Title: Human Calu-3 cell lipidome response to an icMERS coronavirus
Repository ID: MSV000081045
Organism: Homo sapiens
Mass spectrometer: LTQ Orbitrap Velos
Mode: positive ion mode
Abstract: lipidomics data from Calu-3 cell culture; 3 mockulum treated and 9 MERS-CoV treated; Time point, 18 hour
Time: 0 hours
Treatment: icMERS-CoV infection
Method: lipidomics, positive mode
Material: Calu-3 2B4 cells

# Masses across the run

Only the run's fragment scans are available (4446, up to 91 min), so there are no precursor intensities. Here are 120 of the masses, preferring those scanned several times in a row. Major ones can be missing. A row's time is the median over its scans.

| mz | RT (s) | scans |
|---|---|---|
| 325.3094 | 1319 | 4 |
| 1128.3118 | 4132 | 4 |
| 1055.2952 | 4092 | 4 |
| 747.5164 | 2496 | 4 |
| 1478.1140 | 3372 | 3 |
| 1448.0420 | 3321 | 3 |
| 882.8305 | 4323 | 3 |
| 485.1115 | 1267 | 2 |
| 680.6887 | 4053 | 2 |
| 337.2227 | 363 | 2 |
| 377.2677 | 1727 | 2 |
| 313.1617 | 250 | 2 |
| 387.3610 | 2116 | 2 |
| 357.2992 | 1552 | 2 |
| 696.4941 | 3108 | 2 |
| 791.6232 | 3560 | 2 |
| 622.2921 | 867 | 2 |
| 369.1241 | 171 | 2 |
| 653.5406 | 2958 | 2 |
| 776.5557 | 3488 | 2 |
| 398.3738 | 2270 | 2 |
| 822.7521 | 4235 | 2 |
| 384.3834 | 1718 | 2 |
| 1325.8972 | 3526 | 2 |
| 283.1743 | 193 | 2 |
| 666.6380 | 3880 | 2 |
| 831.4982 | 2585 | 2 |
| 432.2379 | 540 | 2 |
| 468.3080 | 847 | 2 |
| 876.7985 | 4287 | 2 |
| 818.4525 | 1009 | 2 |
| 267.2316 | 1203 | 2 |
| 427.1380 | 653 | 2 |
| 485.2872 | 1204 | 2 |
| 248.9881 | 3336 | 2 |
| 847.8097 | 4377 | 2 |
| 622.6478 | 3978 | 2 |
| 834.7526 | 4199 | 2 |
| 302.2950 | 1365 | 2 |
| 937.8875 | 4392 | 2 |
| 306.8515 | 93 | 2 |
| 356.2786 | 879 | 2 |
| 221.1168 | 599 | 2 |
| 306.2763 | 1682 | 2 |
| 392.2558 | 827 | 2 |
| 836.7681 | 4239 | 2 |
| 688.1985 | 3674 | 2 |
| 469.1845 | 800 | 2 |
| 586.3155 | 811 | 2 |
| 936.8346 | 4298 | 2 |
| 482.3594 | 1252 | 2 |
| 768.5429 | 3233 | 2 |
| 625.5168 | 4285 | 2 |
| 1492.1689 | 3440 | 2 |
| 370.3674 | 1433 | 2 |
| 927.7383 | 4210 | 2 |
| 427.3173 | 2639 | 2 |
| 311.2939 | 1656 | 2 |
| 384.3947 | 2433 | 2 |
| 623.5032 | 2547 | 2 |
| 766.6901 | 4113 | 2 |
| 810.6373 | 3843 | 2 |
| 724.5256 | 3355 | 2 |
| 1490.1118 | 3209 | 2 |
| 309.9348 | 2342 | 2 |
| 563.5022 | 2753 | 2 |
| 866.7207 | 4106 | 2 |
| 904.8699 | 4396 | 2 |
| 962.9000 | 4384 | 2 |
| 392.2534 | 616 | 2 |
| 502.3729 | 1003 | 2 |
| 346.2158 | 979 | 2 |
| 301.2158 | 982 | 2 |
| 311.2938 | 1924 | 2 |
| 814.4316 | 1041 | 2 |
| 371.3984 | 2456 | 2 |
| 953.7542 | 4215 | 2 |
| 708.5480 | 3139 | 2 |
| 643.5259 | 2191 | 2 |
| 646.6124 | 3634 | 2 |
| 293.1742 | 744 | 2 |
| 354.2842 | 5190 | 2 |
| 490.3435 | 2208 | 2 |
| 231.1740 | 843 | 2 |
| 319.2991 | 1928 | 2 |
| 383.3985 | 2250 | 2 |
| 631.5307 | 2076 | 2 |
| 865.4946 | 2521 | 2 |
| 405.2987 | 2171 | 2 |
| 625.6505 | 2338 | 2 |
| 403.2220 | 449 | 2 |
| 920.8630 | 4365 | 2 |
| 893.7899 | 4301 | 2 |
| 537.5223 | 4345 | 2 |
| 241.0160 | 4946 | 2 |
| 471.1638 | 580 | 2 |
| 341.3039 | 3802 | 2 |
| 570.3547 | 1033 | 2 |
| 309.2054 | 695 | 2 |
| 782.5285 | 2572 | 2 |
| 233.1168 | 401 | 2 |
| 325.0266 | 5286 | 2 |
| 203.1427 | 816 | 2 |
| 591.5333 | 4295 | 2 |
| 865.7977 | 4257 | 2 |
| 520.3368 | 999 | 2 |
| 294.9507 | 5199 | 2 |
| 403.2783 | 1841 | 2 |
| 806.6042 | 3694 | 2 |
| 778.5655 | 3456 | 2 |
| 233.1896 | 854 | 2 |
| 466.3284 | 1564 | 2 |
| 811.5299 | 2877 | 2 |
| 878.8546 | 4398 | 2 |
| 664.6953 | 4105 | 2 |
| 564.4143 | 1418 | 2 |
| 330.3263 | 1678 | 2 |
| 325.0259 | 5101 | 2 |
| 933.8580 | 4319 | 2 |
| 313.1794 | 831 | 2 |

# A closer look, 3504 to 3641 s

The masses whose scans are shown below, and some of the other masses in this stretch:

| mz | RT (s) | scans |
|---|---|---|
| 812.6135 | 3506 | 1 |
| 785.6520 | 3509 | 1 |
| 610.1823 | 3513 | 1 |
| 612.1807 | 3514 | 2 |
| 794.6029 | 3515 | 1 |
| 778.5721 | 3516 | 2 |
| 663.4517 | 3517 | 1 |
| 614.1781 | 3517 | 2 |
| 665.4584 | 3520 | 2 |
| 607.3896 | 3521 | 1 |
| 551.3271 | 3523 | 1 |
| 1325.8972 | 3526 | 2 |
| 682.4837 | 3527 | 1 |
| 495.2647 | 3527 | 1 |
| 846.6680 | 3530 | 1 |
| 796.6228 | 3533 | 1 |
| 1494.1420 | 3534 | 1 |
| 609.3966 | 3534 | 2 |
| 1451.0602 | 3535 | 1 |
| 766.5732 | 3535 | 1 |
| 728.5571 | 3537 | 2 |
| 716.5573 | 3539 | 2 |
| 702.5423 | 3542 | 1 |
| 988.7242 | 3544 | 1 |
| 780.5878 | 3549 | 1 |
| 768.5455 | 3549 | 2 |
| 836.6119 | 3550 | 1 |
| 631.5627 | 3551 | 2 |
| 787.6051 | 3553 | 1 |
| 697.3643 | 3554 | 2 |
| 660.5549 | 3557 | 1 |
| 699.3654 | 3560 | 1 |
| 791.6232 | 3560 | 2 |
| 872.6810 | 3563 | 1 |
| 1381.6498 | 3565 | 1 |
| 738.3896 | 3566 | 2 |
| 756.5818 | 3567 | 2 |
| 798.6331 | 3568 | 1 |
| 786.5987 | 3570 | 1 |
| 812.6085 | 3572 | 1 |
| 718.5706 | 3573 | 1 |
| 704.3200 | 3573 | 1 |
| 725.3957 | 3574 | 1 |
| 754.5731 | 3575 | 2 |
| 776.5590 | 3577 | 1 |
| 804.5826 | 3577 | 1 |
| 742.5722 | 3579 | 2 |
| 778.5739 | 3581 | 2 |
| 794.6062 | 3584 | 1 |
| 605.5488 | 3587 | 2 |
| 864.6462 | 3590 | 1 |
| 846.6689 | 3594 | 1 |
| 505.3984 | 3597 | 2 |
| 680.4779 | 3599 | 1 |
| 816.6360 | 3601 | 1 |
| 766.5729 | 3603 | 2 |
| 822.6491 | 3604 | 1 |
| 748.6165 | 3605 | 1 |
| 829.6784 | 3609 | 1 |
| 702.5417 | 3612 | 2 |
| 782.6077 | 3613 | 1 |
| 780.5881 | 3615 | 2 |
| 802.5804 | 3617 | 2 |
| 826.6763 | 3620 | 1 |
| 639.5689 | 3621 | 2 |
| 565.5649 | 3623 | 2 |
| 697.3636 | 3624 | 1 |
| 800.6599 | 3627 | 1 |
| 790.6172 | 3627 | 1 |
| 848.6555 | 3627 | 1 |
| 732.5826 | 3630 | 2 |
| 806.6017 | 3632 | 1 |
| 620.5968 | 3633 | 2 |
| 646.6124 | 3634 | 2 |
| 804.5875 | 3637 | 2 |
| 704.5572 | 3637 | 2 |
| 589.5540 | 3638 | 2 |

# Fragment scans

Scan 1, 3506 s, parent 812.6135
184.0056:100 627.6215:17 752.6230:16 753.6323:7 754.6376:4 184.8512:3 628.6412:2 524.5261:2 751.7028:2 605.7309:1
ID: Composition C46H87NO8P+; not identified further. This scan alone may not settle the call.

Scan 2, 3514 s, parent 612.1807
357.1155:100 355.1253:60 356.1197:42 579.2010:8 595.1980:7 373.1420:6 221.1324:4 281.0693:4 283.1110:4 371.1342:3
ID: Reads as siloxane background ion. This scan alone may not settle the call. Confidence 0.93.

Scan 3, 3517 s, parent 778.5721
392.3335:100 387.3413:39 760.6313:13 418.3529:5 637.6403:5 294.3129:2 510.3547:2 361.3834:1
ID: Composition C45H81NO7P+; not identified further. This scan alone may not settle the call.

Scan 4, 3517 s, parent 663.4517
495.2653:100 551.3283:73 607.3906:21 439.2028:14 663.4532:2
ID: Likely Tris(2,4-di-tert-butylphenyl)phosphate, CC(C)(C)c1ccc(OP(=O)(Oc2ccc(C(C)(C)C)cc2C(C)(C)C)Oc2ccc(C(C)(C)C)cc2C(C)(C)C)c(C(C)(C)C)c1 or a close isomer (C42H63O4P, [M+H]+). Confidence 0.75. Likely class: Organic phosphoric acids and derivatives.
Candidates for C42H63O4P [M+H]+, with the chance of each: 0.40 Tris(2,4-di-tert-butylphenyl)phosphate, CC(C)(C)c1ccc(OP(=O)(Oc2ccc(C(C)(C)C)cc2C(C)(C)C)Oc2ccc(C(C)(C)C)cc2C(C)(C)C)c(C(C)(C)C)c1; 0.04 tris(3,5-ditert-butylphenyl) phosphate, CC(C)(C)c1cc(OP(=O)(Oc2cc(C(C)(C)C)cc(C(C)(C)C)c2)Oc2cc(C(C)(C)C)cc(C(C)(C)C)c2)cc(C(C)(C)C)c1; 0.56 not listed
Annotated peaks: 663.4532: C42H64O4P+ (precursor); 607.3906: C38H56O4P+ (C4H8 lost); 551.3283: C34H48O4P+; 495.2653: C30H40O4P+; 439.2028: C26H32O4P+

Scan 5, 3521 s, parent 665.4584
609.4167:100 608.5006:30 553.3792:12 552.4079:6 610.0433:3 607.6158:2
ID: Composition C42H64O4P+; not identified further. What was isolated is the M+2 isotope of that ion.

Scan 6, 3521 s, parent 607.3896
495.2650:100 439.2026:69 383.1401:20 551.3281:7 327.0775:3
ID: Likely formula C38H55O4P ([M+H]+, ion C38H56O4P+). Confidence 0.88. Likely class: Organic phosphoric acids and derivatives.
Candidates for C38H55O4P [M+H]+, with the chance of each: 0.16 CC(C)(C)c1ccc(OP(=O)(Oc2ccc(C(C)(C)C)cc2C(C)(C)C)Oc2ccc(C(C)(C)C)cc2C(C)(C)C)cc1 (in silico); 0.04 (2-tert-butylphenyl) bis(2,4-ditert-butylphenyl) phosphate, CC(C)(C)c1ccc(OP(=O)(Oc2ccccc2C(C)(C)C)Oc2ccc(C(C)(C)C)cc2C(C)(C)C)c(C(C)(C)C)c1; 0.80 not listed
Annotated peaks: 551.3281: C34H48O4P+ (C4H8 lost); 495.2650: C30H40O4P+; 439.2026: C26H32O4P+; 383.1401: C22H24O4P+

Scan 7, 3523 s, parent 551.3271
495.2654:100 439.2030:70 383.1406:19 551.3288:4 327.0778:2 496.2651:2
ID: Likely formula C34H47O4P ([M+H]+, ion C34H48O4P+). Confidence 0.75.
Candidates for C34H47O4P [M+H]+, with the chance of each: 0.28 bis(2,4-ditert-butylphenyl) phenyl phosphate, CC(C)(C)c1ccc(OP(=O)(Oc2ccccc2)Oc2ccc(C(C)(C)C)cc2C(C)(C)C)c(C(C)(C)C)c1; 0.03 CC(C)(C)c1ccc(OP(=O)(Oc2ccc(C(C)(C)C)cc2)Oc2ccc(C(C)(C)C)cc2C(C)(C)C)cc1 (in silico); 0.69 not listed
Annotated peaks: 551.3288: C34H48O4P+ (precursor); 495.2654: C30H40O4P+ (C4H8 lost); 439.2030: C26H32O4P+; 383.1406: C22H24O4P+

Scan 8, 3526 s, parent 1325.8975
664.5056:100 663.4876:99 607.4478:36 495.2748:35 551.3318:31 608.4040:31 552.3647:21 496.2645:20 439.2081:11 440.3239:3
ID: Ion formula probably C84H127O8P2+. Another ion of the same compound would help confirm this. Some main peaks are unassigned, so the spectrum may be mixed.

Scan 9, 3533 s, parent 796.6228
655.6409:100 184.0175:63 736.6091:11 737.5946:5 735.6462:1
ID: Ion formula probably C46H87NO7P+. This scan alone may not settle the call.

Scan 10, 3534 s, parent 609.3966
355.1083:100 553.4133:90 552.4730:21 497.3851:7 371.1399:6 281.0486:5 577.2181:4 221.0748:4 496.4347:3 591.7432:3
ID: Ion formula probably C38H56O4P+. What was isolated is the M+2 isotope of that ion.

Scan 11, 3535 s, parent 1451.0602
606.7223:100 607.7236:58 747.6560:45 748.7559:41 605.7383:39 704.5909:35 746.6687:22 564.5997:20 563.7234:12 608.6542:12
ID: Ion formula probably C79H154NO17P2+. This scan alone may not settle the call. Some main peaks are unassigned, so the spectrum may be mixed.

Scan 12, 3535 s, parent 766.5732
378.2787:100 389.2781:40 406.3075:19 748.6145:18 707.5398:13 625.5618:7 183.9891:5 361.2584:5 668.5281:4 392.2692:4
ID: Ion formula probably C44H81NO7P+. Confidence 0.76. Likely class: Glycerophospholipids.
Annotated peaks: 406.3075: C21H45NO4P+; 378.2787: C26H36NO+

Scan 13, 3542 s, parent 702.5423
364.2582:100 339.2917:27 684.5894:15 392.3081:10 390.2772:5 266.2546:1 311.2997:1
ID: Composition C39H77NO7P+; not identified further.

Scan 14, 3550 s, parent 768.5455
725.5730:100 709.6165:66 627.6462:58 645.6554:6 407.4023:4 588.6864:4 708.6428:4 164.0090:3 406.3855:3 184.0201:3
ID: Ion formula probably C41H80NNaO8P+. This scan alone may not settle the call. Some main peaks are unassigned, so the spectrum may be mixed.

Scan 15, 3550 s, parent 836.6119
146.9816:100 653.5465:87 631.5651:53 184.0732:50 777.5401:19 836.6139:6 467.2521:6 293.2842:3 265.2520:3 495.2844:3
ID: Likely formula C46H88NO8P ([M+Na]+, ion C46H88NNaO8P+). This scan alone may not settle the call. Confidence 0.82.
Annotated peaks: 836.6139: C46H88NNaO8P+ (precursor); 777.5401: C43H79NaO8P+ (C3H9N lost); 467.2521: C23H41NaO6P+; 146.9816: C2H5NaO4P+

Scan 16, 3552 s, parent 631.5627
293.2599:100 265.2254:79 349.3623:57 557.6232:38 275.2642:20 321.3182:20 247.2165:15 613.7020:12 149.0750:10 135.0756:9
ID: Ion formula probably C41H75O4+. This scan alone may not settle the call.

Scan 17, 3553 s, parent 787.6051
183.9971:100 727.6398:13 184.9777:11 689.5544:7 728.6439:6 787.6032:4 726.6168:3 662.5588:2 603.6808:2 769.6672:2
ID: Ion formula probably C44H85NO8P+. What was isolated is the M+1 isotope of that ion.

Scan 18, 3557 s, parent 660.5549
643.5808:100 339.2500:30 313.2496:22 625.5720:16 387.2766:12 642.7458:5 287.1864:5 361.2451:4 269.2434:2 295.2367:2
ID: Ion formula probably C41H74NO5+. Some main peaks are unassigned, so the spectrum may be mixed.

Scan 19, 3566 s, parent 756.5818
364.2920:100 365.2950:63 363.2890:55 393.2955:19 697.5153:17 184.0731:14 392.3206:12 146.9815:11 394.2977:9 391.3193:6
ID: No formula scored well. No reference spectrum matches.

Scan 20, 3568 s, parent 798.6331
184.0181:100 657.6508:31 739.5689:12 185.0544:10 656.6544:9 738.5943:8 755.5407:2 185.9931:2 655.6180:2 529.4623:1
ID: Ion formula probably C46H89NO7P+. This scan alone may not settle the call. Some main peaks are unassigned, so the spectrum may be mixed.

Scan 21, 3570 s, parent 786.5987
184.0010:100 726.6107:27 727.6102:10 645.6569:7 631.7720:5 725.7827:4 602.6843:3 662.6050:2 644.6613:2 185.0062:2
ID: Ion formula probably C44H85NO8P+. This scan alone may not settle the call. Confidence 0.70.
Annotated peaks: 184.0010: C3H7NO6P+

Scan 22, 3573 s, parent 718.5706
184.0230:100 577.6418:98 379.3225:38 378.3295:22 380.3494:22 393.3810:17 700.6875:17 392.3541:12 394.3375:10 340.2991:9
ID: Ion formula probably C40H81NO7P+. This scan alone may not settle the call.

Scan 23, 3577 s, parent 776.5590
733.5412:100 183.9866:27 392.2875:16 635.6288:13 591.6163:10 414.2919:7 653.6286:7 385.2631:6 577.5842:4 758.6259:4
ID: Ion formula probably C45H79NO7P+. This scan alone may not settle the call. Confidence 0.70.
Annotated peaks: 733.5412: C43H76NO6P+•

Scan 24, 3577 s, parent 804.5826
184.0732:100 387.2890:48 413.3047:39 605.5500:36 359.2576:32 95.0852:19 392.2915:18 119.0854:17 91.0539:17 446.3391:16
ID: Small ions: 119.0854 C9H11+, 95.0852 C7H11+, 91.0539 C7H7+. No formula scored well. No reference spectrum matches.

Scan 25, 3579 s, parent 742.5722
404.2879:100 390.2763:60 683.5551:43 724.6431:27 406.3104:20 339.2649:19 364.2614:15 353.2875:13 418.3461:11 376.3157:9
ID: Composition C42H81NO7P+; not identified further. This scan alone may not settle the call.

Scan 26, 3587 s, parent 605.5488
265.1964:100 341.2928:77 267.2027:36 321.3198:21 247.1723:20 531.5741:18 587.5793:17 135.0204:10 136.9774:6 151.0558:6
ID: Composition C39H73O4+; not identified further. This scan alone may not settle the call.

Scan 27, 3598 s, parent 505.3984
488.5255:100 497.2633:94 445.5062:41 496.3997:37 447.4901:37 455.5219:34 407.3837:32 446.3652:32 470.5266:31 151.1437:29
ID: Ion formula probably C30H53N2O4+. This scan alone may not settle the call.

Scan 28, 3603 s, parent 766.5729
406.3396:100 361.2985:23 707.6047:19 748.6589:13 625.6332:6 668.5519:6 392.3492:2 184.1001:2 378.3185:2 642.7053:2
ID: Ion formula probably C44H81NO7P+. This scan alone may not settle the call.

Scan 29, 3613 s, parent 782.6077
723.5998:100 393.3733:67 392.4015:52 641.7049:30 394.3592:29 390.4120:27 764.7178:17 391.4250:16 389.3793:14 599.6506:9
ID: Ion formula probably C45H85NO7P+. This scan alone may not settle the call.

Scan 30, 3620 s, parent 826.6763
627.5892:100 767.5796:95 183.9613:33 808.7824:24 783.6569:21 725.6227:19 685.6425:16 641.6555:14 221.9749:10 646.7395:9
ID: Ion formula probably C48H92NO9+. This scan alone may not settle the call.

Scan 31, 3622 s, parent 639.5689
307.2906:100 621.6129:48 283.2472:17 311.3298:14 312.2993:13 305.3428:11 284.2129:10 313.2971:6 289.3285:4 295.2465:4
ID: Ion formula probably C43H75O3+. This scan alone may not settle the call. Some main peaks are unassigned, so the spectrum may be mixed.

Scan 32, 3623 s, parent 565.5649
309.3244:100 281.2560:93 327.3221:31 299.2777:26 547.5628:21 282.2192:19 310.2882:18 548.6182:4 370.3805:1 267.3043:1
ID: Composition C36H73N2O2+; not identified further. This scan alone may not settle the call.

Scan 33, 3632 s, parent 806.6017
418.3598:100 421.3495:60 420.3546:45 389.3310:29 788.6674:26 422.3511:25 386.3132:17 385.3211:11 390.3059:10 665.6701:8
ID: Ion formula probably C47H85NO7P+. This scan alone may not settle the call. Confidence 0.72.

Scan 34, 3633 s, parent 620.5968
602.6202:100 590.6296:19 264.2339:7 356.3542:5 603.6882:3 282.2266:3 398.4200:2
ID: Reads as inorganic or metal-containing ion. Confidence 0.80.

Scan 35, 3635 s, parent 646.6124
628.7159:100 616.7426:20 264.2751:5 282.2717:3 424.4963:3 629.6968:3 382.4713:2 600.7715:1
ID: Reads as inorganic or metal-containing ion. Confidence 0.65.

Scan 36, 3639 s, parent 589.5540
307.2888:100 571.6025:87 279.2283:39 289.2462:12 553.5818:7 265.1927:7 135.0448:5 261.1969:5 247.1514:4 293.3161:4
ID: Composition C39H73O3+; not identified further. This scan alone may not settle the call. Some main peaks are unassigned, so the spectrum may be mixed.

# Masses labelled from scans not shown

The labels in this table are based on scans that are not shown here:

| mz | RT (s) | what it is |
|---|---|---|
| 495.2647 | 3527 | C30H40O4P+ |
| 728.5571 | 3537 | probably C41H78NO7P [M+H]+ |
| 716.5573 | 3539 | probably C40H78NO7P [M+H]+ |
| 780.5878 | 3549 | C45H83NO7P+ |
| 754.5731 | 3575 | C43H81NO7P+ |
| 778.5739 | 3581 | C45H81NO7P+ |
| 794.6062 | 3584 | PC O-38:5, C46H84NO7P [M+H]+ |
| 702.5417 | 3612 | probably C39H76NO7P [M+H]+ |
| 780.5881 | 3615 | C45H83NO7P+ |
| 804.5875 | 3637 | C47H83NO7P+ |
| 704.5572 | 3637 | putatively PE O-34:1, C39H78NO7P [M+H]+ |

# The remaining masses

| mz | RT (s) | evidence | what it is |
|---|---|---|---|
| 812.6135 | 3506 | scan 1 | probably C46H87NO8P+ |
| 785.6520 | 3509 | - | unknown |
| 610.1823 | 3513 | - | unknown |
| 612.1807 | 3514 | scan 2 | probably a siloxane background ion |
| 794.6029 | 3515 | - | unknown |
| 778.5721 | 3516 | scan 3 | probably C45H81NO7P+ |
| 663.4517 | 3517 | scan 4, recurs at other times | likely Tris(2,4-di-tert-butylphenyl)phosphate or an isomer, C42H63O4P [M+H]+, usually a lab contaminant (perhaps background, or a peak's tail) |
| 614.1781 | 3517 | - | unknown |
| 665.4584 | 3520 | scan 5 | perhaps an isotope peak of C42H64O4P+ |
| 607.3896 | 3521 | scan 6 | probably C38H55O4P [M+H]+ |
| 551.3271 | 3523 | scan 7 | probably C34H47O4P [M+H]+ |
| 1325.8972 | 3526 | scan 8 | tentatively C84H127O8P2+ (the spectrum may be mixed) |
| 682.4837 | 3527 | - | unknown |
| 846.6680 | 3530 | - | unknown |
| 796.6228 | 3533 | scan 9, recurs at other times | tentatively C46H87NO7P+ (perhaps background, or a peak's tail) |
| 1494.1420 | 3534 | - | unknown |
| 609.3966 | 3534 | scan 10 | perhaps an isotope peak of C38H56O4P+ |
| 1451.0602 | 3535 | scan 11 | tentatively C79H154NO17P2+ (the spectrum may be mixed) |
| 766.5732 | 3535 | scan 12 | tentatively C44H81NO7P+ |
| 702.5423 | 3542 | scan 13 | probably C39H77NO7P+ |
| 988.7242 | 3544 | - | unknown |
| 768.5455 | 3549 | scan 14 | tentatively C41H80NNaO8P+ (the spectrum may be mixed) |
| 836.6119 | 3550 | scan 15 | probably C46H88NO8P [M+Na]+ |
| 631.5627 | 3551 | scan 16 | tentatively C41H75O4+ |
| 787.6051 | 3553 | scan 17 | perhaps an isotope peak of C44H85NO8P+ |
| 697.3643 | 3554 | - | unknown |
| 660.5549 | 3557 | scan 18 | tentatively C41H74NO5+ (the spectrum may be mixed) |
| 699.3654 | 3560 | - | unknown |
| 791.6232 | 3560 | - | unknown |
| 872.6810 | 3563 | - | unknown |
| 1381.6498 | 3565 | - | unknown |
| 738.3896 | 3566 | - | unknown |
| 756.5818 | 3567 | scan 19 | unknown |
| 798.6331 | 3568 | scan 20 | tentatively C46H89NO7P+ (the spectrum may be mixed) |
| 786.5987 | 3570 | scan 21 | tentatively C44H85NO8P+ |
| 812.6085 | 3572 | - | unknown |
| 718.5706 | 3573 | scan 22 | tentatively C40H81NO7P+ |
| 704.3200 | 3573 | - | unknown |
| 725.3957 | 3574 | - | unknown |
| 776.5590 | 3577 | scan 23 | tentatively C45H79NO7P+ |
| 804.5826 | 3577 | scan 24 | unknown |
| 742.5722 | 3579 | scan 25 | probably C42H81NO7P+ |
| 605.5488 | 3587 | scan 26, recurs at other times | probably C39H73O4+ (perhaps background, or a peak's tail) |
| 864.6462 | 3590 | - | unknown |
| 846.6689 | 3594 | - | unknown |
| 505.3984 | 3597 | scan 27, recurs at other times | tentatively C30H53N2O4+ (perhaps background, or a peak's tail) |
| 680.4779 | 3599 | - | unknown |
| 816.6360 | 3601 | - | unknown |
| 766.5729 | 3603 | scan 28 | tentatively C44H81NO7P+ |
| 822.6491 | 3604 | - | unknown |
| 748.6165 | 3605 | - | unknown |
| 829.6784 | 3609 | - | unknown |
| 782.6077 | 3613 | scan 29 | tentatively C45H85NO7P+ |
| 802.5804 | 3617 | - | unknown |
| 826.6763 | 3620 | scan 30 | tentatively C48H92NO9+ |
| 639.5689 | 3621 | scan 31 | tentatively C43H75O3+ (the spectrum may be mixed) |
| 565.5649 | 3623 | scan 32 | probably C36H73N2O2+ |
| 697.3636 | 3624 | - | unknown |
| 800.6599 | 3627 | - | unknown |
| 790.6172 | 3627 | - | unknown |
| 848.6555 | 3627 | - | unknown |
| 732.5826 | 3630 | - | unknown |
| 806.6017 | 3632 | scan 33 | tentatively C47H85NO7P+ |
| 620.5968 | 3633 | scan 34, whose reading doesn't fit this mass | unknown |
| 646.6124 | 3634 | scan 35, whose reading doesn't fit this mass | unknown |
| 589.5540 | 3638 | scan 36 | probably C39H73O3+ (the spectrum may be mixed) |